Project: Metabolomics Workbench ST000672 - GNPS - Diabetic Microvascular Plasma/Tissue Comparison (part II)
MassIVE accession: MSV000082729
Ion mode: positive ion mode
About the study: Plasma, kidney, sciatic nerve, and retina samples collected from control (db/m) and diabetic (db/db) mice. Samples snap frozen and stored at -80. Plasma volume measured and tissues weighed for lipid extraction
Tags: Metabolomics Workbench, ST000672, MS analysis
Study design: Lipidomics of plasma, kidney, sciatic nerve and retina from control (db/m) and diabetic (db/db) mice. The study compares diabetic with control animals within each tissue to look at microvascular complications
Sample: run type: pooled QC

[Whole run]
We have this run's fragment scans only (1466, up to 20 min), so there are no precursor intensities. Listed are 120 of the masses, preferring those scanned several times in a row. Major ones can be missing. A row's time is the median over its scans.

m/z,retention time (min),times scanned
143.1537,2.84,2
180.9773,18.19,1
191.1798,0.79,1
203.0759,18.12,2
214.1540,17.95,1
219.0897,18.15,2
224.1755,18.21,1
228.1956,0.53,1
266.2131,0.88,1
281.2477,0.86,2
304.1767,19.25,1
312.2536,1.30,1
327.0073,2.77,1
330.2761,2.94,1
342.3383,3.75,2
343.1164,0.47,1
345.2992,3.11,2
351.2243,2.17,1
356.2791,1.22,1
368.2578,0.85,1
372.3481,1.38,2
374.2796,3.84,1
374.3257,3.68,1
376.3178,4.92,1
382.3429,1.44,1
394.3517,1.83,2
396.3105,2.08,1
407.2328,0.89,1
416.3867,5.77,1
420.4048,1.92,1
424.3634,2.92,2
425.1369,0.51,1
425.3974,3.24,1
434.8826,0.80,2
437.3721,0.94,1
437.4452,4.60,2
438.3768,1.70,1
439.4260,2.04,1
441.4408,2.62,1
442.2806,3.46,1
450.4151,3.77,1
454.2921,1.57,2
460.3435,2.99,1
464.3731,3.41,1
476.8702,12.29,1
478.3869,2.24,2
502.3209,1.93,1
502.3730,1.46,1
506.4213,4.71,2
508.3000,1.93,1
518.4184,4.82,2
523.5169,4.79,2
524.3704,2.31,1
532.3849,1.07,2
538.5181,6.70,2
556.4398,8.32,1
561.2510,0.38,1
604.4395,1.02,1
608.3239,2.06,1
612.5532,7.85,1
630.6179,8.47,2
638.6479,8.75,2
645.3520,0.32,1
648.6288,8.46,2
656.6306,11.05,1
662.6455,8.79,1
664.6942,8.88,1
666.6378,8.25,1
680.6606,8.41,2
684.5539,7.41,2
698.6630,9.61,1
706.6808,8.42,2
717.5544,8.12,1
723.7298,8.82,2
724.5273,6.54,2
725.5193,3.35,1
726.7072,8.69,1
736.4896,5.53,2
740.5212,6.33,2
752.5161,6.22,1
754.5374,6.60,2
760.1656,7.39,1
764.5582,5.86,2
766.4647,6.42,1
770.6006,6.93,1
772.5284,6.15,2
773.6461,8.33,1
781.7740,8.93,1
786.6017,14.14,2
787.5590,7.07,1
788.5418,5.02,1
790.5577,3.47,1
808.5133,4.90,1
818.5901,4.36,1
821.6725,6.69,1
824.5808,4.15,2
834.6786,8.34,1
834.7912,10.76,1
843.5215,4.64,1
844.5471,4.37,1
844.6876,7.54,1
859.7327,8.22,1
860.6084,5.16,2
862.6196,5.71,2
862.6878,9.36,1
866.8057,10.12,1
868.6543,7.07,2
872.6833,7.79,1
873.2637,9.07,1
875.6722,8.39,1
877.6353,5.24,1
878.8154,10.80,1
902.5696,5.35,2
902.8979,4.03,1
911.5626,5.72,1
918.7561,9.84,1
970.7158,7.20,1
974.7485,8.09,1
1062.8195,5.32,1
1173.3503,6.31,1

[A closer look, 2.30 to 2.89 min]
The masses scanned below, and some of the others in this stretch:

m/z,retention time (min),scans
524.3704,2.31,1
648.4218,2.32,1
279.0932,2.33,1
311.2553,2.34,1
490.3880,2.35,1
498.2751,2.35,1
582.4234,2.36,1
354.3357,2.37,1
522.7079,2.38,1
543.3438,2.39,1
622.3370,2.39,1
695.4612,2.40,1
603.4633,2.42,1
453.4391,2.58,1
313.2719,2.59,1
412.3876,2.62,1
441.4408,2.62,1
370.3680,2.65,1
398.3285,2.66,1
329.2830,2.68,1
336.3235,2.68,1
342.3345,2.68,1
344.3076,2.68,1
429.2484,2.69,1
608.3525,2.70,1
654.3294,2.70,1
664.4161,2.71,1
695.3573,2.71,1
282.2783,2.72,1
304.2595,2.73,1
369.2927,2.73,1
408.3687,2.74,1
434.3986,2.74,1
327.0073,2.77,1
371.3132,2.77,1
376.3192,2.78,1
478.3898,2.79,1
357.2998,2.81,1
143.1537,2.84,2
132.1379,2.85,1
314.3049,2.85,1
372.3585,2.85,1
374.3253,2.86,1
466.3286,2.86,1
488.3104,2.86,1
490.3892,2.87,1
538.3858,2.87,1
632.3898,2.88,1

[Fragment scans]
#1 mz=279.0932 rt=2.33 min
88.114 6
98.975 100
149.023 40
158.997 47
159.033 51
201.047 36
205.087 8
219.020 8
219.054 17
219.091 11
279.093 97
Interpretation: Neutral losses: C6H6 to 201.047. Composition C18H16OP+; not identified further. Much of the strong signal is not assigned to this ion.

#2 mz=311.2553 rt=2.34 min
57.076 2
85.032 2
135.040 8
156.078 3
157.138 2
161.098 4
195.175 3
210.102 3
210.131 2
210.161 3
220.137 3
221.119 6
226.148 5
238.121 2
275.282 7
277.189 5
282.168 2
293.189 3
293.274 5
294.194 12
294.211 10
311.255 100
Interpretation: No confident formula. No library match.

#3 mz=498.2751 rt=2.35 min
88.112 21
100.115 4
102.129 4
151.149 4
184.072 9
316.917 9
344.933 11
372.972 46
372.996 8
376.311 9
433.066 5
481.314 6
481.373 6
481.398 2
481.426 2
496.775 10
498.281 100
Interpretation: Small ions: 151.149 C11H19+, 102.129 C6H16N+, 88.112 C5H14N+. No confident formula. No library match.

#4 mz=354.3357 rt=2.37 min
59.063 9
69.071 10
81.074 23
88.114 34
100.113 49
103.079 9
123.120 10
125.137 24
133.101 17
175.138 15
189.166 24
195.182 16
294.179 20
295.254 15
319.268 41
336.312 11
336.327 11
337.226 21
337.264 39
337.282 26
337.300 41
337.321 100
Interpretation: Neutral losses: H2O to 336.327. Small ions: 133.101 C10H13+, 100.113 C6H14N+, 69.071 C5H9+. No confident formula. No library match.

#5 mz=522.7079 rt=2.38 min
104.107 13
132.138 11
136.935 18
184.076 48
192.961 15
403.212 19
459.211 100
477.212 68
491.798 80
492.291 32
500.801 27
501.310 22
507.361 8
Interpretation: Small ions: 132.138 C7H18NO+, 104.107 C5H14NO+. No confident formula. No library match.

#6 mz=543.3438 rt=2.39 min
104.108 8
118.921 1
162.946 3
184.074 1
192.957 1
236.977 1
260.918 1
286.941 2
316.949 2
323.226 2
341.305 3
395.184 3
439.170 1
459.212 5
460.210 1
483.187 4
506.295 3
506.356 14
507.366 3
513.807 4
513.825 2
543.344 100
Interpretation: Neutral losses: HCl to 507.366. Small ions: 104.108 C5H14NO+. No confident formula. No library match.

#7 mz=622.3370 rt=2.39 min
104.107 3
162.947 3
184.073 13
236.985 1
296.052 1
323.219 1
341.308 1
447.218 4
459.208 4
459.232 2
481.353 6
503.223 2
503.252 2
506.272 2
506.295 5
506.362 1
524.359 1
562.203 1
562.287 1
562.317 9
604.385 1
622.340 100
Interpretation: Neutral losses: C2H4O2 to 562.317. Small ions: 104.107 C5H14NO+. No confident formula. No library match.

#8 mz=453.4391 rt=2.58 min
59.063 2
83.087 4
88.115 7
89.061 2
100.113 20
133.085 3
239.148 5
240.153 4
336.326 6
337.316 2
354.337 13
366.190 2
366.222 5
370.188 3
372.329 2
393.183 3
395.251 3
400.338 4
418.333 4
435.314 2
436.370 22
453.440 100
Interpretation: Small ions: 100.113 C6H14N+, 89.061 C4H9O2+. No confident formula. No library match.

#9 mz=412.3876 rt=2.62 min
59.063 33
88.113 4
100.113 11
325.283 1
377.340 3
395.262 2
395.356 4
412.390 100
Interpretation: Small ions: 100.113 C6H14N+, 88.113 C5H14N+. No confident formula. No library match.

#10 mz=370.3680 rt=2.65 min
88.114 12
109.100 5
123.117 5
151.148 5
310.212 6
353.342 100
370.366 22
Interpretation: Neutral losses: NH3 to 353.342. Tentative formulas, best first: C23H48NO2+ 0.87. If right, neutral C23H47NO2, [M+H]+. Assuming C23H48NO2+: assigned product ions: 353.342 C23H45O2+, 123.117 C9H15+. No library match.

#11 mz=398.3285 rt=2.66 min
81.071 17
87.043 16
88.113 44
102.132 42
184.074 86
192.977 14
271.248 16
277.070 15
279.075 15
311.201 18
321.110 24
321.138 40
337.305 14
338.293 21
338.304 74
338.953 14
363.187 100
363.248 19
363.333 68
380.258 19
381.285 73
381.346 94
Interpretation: Small ions: 88.113 C5H14N+, 87.043 C4H7O2+, 81.071 C6H9+. No confident formula. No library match.

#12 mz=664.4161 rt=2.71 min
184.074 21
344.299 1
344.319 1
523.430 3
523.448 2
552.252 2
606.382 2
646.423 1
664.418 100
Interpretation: Probably PS 27:1, C33H62NO10P, as [M+H]+. Estimated probability 0.73.

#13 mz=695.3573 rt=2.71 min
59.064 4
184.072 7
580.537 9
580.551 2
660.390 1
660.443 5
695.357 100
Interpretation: Best ion formula, uncertain: C35H57N2O8P2+. Another ion of the same compound would help confirm this.

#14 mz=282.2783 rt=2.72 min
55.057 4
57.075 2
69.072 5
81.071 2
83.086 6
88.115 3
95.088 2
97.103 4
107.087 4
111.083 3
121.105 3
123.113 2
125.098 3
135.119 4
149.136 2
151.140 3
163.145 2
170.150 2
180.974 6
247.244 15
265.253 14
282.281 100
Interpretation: Neutral losses: NH3 to 265.253. Assigned ions: 265.253 C18H33O+, 247.244 C18H31+, 83.086 C6H11+. Composition C18H36NO+; not identified further.

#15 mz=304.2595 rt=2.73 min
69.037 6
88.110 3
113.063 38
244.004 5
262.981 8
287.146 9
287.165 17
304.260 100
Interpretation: Best ion formula, uncertain: C18H35NNaO+. Another ion of the same compound would help confirm this.

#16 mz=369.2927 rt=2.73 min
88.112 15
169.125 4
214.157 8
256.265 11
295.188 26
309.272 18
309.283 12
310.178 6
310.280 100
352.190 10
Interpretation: Neutral losses: C2H4O2 to 309.272. Small ions: 88.112 C5H14N+. No confident formula. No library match.

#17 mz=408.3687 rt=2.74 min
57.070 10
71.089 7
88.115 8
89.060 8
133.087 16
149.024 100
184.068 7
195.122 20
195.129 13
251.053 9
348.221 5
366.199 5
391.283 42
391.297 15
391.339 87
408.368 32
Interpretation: Small ions: 133.087 C6H13O3+, 89.060 C4H9O2+, 57.070 C4H9+. No confident formula. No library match.

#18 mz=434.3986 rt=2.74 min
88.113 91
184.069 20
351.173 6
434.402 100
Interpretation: Best ion formula, uncertain: C28H52NO2+. Estimated probability 0.75.

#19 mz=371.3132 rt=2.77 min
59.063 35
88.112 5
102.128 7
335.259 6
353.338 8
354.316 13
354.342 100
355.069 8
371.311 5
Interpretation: Reads as siloxane background ion. This scan alone may not settle the call. Estimated probability 0.93.

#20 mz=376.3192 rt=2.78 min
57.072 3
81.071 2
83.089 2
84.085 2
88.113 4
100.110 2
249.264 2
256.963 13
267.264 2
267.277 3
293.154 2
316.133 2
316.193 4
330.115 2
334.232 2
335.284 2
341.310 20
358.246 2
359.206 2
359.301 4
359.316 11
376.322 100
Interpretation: Best ion formula, uncertain: C24H42NO2+.

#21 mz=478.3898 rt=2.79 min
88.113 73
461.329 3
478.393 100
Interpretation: Composition C29H52NO4+; not identified further. This scan alone may not settle the call.

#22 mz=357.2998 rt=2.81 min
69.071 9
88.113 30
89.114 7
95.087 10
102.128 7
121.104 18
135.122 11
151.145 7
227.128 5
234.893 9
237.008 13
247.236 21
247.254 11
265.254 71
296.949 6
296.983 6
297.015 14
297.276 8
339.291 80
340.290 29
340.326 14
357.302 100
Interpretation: Neutral losses: H2O to 339.291. Likely formula C21H40O4 ([M+H]+, ion C21H41O4+).

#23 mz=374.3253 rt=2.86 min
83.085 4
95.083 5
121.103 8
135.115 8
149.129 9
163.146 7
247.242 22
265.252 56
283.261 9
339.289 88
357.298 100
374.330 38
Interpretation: Elutes with scan 22, and together they fit one molecule, C21H40O4, as [M+H]+ there and [M+NH4]+ here. [M+NH4]+ of MG 18:1, C21H40O4. Estimated probability 0.90.

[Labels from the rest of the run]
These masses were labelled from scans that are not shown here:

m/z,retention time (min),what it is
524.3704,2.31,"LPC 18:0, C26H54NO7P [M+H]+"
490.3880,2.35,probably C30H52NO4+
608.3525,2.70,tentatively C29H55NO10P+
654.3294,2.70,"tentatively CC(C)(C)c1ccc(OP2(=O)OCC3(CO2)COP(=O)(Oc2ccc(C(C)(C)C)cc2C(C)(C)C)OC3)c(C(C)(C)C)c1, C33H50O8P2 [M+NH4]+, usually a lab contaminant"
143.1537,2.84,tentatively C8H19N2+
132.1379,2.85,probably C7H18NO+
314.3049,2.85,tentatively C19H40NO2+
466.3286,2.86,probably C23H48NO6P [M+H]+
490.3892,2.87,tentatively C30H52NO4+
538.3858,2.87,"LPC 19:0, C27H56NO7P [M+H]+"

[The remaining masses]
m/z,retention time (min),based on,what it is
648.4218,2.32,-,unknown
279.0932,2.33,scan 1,probably C18H16OP+ (the spectrum may be mixed)
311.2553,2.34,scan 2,unknown
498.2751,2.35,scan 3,unknown
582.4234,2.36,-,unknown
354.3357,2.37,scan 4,unknown
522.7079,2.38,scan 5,unknown
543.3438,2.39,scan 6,unknown
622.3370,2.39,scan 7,unknown
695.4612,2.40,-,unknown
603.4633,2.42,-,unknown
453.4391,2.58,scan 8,unknown
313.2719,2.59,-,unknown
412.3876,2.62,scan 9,unknown
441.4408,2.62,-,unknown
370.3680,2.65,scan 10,unknown
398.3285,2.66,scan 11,unknown
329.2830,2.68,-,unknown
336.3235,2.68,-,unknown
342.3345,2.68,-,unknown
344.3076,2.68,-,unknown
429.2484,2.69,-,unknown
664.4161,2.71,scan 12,"likely PS 27:1, C33H62NO10P [M+H]+"
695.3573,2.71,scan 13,tentatively C35H57N2O8P2+
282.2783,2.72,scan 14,probably C18H36NO+
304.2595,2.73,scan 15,tentatively C18H35NNaO+
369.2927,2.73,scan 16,unknown
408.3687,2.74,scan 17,unknown
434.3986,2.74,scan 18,tentatively C28H52NO2+
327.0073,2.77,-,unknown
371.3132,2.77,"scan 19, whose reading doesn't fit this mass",unknown
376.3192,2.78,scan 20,tentatively C24H42NO2+
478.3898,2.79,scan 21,probably C29H52NO4+
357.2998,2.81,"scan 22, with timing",probably [M+H]+ of the molecule that gives 374.3253 (MG 18:1)
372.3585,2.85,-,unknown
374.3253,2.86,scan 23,"MG 18:1, C21H40O4 [M+NH4]+"
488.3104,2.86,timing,probably [M+Na]+ of the molecule that gives 466.3286 (C23H48NO6P)
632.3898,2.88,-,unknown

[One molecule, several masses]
- At 2.86 min, 2 masses probably come from one molecule, MG 18:1 (C21H40O4): 374.3253 [M+NH4]+ and 357.2998 [M+H]+.
- At 2.86 min, 2 masses probably come from one molecule, C23H48NO6P: 466.3286 [M+H]+ and 488.3104 [M+Na]+.